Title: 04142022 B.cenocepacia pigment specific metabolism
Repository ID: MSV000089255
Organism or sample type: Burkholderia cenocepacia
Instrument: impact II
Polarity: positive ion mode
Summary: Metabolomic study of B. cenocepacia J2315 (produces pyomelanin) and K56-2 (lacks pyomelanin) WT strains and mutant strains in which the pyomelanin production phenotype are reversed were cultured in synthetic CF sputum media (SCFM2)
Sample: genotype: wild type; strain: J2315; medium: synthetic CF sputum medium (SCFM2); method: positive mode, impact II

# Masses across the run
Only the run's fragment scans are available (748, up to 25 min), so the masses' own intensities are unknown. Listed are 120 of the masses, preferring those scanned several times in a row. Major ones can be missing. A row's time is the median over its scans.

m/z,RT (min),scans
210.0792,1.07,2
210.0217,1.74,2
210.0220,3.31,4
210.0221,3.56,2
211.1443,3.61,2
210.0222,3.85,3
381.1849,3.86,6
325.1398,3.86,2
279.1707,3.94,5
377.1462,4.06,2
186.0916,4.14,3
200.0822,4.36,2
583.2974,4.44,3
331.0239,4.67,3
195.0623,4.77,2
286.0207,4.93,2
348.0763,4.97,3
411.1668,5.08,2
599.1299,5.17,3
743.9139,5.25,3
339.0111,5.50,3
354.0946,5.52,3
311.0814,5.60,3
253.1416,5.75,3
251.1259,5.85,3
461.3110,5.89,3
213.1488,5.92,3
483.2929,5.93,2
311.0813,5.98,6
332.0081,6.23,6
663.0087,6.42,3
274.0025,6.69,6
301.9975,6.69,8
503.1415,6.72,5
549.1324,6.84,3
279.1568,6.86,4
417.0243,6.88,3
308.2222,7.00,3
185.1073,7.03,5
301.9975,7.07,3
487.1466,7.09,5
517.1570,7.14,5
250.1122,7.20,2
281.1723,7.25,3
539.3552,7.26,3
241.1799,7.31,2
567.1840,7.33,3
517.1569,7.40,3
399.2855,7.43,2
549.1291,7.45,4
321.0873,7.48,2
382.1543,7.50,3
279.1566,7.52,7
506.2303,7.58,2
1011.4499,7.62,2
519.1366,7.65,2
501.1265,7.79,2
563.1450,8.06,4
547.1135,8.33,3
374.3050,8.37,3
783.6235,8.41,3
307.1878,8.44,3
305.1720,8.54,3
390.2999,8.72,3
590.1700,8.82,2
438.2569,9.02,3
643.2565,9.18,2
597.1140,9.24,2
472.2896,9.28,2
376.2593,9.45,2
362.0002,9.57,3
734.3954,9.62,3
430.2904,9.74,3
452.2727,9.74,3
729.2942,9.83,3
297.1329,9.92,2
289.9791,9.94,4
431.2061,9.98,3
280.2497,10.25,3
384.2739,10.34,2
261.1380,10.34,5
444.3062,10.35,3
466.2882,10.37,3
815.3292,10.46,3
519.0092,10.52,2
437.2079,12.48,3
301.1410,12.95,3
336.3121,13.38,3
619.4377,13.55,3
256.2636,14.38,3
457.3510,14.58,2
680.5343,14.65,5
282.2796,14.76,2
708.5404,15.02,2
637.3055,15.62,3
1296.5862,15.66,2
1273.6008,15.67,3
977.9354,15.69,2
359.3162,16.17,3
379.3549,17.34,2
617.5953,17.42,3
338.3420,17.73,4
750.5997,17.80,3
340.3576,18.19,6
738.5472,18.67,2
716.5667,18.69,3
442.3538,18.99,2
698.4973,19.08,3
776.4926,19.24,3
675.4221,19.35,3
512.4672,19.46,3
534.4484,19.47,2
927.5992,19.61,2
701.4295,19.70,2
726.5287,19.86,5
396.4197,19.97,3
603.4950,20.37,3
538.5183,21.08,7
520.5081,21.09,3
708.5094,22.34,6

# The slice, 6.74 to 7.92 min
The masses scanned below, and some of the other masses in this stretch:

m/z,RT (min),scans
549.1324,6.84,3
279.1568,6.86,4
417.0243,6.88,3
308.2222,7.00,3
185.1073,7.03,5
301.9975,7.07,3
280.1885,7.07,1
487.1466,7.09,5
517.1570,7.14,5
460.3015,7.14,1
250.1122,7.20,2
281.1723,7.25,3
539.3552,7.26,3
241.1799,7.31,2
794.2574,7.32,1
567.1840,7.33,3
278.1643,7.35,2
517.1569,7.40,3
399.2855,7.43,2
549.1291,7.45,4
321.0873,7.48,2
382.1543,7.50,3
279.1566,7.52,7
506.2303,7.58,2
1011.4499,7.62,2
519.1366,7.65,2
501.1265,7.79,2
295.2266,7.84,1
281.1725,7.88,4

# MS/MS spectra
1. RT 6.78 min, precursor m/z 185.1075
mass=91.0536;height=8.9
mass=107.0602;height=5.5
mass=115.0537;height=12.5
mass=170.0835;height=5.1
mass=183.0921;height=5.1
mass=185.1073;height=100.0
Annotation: C12H13N2+; most likely C12H12N2 as [M+H]+. No structure assigned. Confidence 0.84.

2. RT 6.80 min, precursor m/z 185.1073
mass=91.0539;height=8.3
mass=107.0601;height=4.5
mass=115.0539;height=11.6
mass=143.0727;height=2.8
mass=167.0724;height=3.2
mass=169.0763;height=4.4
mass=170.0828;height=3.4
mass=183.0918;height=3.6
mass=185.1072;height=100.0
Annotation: C12H13N2+; most likely C12H12N2 as [M+H]+. No structure assigned. Confidence 0.97.
Chance of each structure for C12H12N2 [M+H]+:
2-benzyl-5-methylpyrazine, Cc1cnc(Cc2ccccc2)cn1, p=0.20
2-benzyl-3-methylpyrazine, Cc1nccnc1Cc1ccccc1, p=0.16
2-benzyl-6-methylpyrazine, Cc1cncc(Cc2ccccc2)n1, p=0.03
something else, p=0.61

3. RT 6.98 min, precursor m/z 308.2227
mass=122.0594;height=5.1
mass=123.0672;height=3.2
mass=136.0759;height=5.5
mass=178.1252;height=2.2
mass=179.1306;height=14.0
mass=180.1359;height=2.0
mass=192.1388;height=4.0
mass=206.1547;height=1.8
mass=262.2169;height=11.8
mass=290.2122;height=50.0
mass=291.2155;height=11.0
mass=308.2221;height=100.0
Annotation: Fragment formulas: 290.2122 C18H28NO2+, 262.2169 C17H28NO+, 136.0759 C8H10NO+, 122.0594 C7H8NO+. C18H30NO3+; most likely C18H29NO3 as [M+H]+. No structure assigned. Confidence 1.00.

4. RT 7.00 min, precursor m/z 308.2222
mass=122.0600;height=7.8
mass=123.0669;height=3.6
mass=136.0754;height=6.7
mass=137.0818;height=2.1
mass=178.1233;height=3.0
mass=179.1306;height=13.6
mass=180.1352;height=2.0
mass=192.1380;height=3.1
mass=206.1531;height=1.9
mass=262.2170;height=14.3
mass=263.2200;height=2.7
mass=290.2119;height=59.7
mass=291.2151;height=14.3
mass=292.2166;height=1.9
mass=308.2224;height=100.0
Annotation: C18H30NO3+; most likely C18H29NO3 as [M+H]+. No structure assigned. Confidence 1.00.

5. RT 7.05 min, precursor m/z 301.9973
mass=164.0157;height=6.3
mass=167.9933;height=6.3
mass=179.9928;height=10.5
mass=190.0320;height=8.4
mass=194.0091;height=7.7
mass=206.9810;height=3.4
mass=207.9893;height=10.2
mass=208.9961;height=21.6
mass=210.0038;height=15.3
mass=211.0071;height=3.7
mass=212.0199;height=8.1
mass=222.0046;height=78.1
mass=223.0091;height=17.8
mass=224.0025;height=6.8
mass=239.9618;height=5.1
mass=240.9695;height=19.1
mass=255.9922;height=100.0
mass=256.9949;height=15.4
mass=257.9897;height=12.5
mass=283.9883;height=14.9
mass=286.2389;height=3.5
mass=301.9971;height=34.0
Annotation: C11H12NO3S3+; most likely C11H11NO3S3 as [M+H]+. No structure assigned. Confidence 0.98.

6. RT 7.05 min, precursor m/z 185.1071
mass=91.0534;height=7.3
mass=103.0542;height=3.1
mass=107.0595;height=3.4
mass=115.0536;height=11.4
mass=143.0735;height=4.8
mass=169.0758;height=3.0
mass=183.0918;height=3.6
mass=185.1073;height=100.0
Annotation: C12H13N2+; most likely C12H12N2 as [M+H]+. No structure assigned. Confidence 0.96.
Chance of each structure for C12H12N2 [M+H]+:
2-benzyl-5-methylpyrazine, Cc1cnc(Cc2ccccc2)cn1, p=0.20
2-benzyl-3-methylpyrazine, Cc1nccnc1Cc1ccccc1, p=0.16
2-benzyl-6-methylpyrazine, Cc1cncc(Cc2ccccc2)n1, p=0.03
something else, p=0.61

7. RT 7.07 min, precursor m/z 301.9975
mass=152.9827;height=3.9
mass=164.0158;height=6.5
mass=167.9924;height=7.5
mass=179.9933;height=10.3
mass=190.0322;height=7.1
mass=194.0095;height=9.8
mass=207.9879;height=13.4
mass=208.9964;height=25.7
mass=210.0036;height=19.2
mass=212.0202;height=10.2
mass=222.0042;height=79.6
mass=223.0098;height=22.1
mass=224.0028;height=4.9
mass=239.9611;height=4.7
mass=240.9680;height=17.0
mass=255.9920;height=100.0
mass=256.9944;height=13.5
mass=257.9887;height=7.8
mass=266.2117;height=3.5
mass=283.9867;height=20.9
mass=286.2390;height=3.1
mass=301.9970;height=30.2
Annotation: Assigned product ions: 283.9867 C11H10NO2S3+, 255.9920 C10H10NOS3+, 222.0042 C10H8NOS2+, 210.0036 C9H8NOS2+, 207.9879 C9H6NOS2+, 179.9933 C8H6NS2+. C11H12NO3S3+; most likely C11H11NO3S3 as [M+H]+. No structure assigned. Confidence 0.98.

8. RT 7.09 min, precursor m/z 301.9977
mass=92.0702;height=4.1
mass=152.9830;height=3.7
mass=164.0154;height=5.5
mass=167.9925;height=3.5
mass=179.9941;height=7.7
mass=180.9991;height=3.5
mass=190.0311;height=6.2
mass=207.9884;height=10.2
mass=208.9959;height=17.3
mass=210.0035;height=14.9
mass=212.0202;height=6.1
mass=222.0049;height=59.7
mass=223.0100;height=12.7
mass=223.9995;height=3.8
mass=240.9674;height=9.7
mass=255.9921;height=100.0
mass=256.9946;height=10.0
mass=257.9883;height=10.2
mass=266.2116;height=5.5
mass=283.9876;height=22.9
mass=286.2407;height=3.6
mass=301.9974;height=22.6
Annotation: Peaks explained: 255.9921 C10H10NOS3+, 222.0049 C10H8NOS2+. C11H12NO3S3+; most likely C11H11NO3S3 as [M+H]+. No structure assigned. Confidence 0.98.

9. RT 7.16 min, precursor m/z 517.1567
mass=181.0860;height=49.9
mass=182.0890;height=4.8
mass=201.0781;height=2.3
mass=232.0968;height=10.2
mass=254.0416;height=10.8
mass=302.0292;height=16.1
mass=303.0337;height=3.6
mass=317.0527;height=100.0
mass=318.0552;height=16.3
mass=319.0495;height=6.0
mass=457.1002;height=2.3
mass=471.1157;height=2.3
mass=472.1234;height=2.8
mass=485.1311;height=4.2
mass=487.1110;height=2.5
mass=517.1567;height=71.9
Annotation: C24H29N4O5S2+; most likely C24H28N4O5S2 as [M+H]+. No structure assigned. Confidence 0.70.

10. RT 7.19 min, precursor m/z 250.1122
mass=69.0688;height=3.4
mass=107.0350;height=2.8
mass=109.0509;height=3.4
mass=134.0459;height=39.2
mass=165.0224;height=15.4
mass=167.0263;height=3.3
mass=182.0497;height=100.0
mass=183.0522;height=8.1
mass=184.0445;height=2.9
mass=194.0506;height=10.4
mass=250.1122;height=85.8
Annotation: C11H16N5S+; most likely C11H15N5S as [M+H]+. No structure assigned. Confidence 0.98.
Chance of each structure for C11H15N5S [M+H]+:
N-(3-methylbut-2-enyl)-2-methylsulfanyl-7H-purin-6-amine, CSc1nc(NCC=C(C)C)c2[nH]cnc2n1, p=0.34
something else, p=0.66

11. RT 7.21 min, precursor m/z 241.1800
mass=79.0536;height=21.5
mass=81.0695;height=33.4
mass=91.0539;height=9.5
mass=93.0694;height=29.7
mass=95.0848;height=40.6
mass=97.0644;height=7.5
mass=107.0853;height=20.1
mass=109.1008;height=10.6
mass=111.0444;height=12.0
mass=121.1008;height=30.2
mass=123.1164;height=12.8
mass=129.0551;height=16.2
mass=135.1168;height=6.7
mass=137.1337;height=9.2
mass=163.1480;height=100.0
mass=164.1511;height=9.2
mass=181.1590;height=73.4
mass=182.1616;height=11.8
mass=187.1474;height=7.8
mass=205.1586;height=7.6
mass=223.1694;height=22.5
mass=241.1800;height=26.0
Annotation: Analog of FA 12:1;O; mass difference +26.0157, +C2H2. Ion C14H25O3+, neutral C14H24O3. Treat the relationship as a lead only.

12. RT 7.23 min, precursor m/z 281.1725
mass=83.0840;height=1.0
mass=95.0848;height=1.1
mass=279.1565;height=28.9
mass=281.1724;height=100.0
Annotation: C14H26NaO4+; most likely C14H26O4 as [M+Na]+. No structure assigned.

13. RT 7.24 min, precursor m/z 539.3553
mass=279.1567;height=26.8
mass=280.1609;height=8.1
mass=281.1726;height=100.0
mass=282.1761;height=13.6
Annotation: Elutes with scan 12, and the two masses fit one molecule, C14H26O4, as [M+Na]+ there and [2M+Na]+ here. That would make the ion C28H52NaO8+.

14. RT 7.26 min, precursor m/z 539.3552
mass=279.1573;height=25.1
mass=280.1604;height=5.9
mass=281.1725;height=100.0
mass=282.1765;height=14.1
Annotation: Appears at about the same time as scan 12, and the two masses fit one molecule, C14H26O4, as [M+Na]+ there and [2M+Na]+ here. So this ion is probably C28H52NaO8+.

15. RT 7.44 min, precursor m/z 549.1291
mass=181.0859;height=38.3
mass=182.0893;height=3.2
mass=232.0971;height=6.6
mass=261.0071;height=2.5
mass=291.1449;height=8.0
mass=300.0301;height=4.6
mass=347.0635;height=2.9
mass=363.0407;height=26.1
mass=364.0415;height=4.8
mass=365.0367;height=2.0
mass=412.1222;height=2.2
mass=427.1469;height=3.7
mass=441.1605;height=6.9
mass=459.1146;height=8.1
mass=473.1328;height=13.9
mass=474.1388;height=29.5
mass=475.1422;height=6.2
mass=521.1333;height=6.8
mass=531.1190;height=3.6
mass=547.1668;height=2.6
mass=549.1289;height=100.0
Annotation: C21H19F2N8O8+ fits the precursor's mass; [M+H]+ of C21H18F2N8O8. Structure not assigned.

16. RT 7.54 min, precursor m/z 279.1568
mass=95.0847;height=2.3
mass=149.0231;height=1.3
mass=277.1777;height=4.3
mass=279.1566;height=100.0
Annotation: Ion formula probably C14H24NaO4+.

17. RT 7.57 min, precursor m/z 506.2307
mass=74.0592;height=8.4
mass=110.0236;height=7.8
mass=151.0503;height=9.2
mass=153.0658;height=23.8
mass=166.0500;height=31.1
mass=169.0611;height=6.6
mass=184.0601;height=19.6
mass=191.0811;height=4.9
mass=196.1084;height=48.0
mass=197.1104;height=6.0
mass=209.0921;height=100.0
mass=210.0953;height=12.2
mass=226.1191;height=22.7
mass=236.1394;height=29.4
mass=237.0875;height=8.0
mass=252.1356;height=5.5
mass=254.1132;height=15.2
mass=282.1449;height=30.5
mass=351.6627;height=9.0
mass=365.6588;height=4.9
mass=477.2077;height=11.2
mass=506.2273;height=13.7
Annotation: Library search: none. No formula scored well. Low-mass fragments fit 110.0236 C5H4NO2+, 74.0592 C3H8NO+.

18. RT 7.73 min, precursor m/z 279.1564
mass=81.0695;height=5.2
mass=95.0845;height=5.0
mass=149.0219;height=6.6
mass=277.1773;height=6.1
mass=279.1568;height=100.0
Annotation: Ion formula probably C14H24NaO4+.

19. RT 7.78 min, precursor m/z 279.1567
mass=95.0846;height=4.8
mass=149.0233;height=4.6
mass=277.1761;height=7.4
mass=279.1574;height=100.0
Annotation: Ion formula probably C14H24NaO4+.

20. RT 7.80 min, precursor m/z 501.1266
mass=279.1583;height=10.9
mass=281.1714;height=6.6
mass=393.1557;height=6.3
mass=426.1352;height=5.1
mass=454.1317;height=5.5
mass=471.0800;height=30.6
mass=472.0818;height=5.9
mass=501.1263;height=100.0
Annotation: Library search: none. Ranked ion formulas (unconfirmed): C23H25N4O5S2+, score 0.12.

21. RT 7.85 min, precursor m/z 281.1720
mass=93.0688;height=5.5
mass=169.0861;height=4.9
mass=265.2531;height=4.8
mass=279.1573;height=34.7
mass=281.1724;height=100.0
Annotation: Fragments: 169.0861 C9H13O3+, 93.0688 C7H9+. C14H26NaO4+; most likely C14H26O4 as [M+Na]+. No structure assigned.

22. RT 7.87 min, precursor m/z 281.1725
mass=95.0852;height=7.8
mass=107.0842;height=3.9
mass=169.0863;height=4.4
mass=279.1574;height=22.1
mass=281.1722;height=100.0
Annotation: Assigned product ions: 169.0863 C9H13O3+, 95.0852 C7H11+. Ion formula probably C14H26NaO4+.

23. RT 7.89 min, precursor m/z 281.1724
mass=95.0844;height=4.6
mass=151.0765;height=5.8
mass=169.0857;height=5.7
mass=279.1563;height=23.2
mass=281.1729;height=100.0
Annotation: Ion formula probably C14H26NaO4+.

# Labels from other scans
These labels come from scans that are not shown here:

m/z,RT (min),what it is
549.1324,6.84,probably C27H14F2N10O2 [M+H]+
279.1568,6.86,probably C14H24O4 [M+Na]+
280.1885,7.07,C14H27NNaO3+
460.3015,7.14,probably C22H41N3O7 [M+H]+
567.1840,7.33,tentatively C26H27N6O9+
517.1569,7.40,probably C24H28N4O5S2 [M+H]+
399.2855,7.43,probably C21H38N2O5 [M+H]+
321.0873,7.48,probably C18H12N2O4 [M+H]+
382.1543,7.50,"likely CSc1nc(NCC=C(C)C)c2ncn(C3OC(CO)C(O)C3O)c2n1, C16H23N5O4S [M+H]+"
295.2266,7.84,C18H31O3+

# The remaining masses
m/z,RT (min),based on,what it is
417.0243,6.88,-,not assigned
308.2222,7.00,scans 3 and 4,probably C18H29NO3 [M+H]+
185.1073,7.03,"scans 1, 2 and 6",probably C12H12N2 [M+H]+
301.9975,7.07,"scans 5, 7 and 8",probably C11H11NO3S3 [M+H]+
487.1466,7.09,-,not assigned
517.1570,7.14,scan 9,probably C24H28N4O5S2 [M+H]+
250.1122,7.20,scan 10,probably C11H15N5S [M+H]+
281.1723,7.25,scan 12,probably C14H26O4 [M+Na]+
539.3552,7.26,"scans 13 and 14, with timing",probably [2M+Na]+ of the molecule that gives 281.1723 (C14H26O4)
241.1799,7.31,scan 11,C14H25O3+
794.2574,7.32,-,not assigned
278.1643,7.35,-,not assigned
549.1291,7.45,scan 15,probably C21H18F2N8O8 [M+H]+
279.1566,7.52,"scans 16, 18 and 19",tentatively C14H24NaO4+
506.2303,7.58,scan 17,not assigned
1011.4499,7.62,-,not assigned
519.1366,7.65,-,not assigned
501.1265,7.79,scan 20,not assigned
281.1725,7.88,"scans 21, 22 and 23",probably C14H26O4 [M+Na]+

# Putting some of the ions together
- At 7.25 min, 2 masses probably come from one molecule, C14H26O4: 281.1723 [M+Na]+ and 539.3552 [2M+Na]+.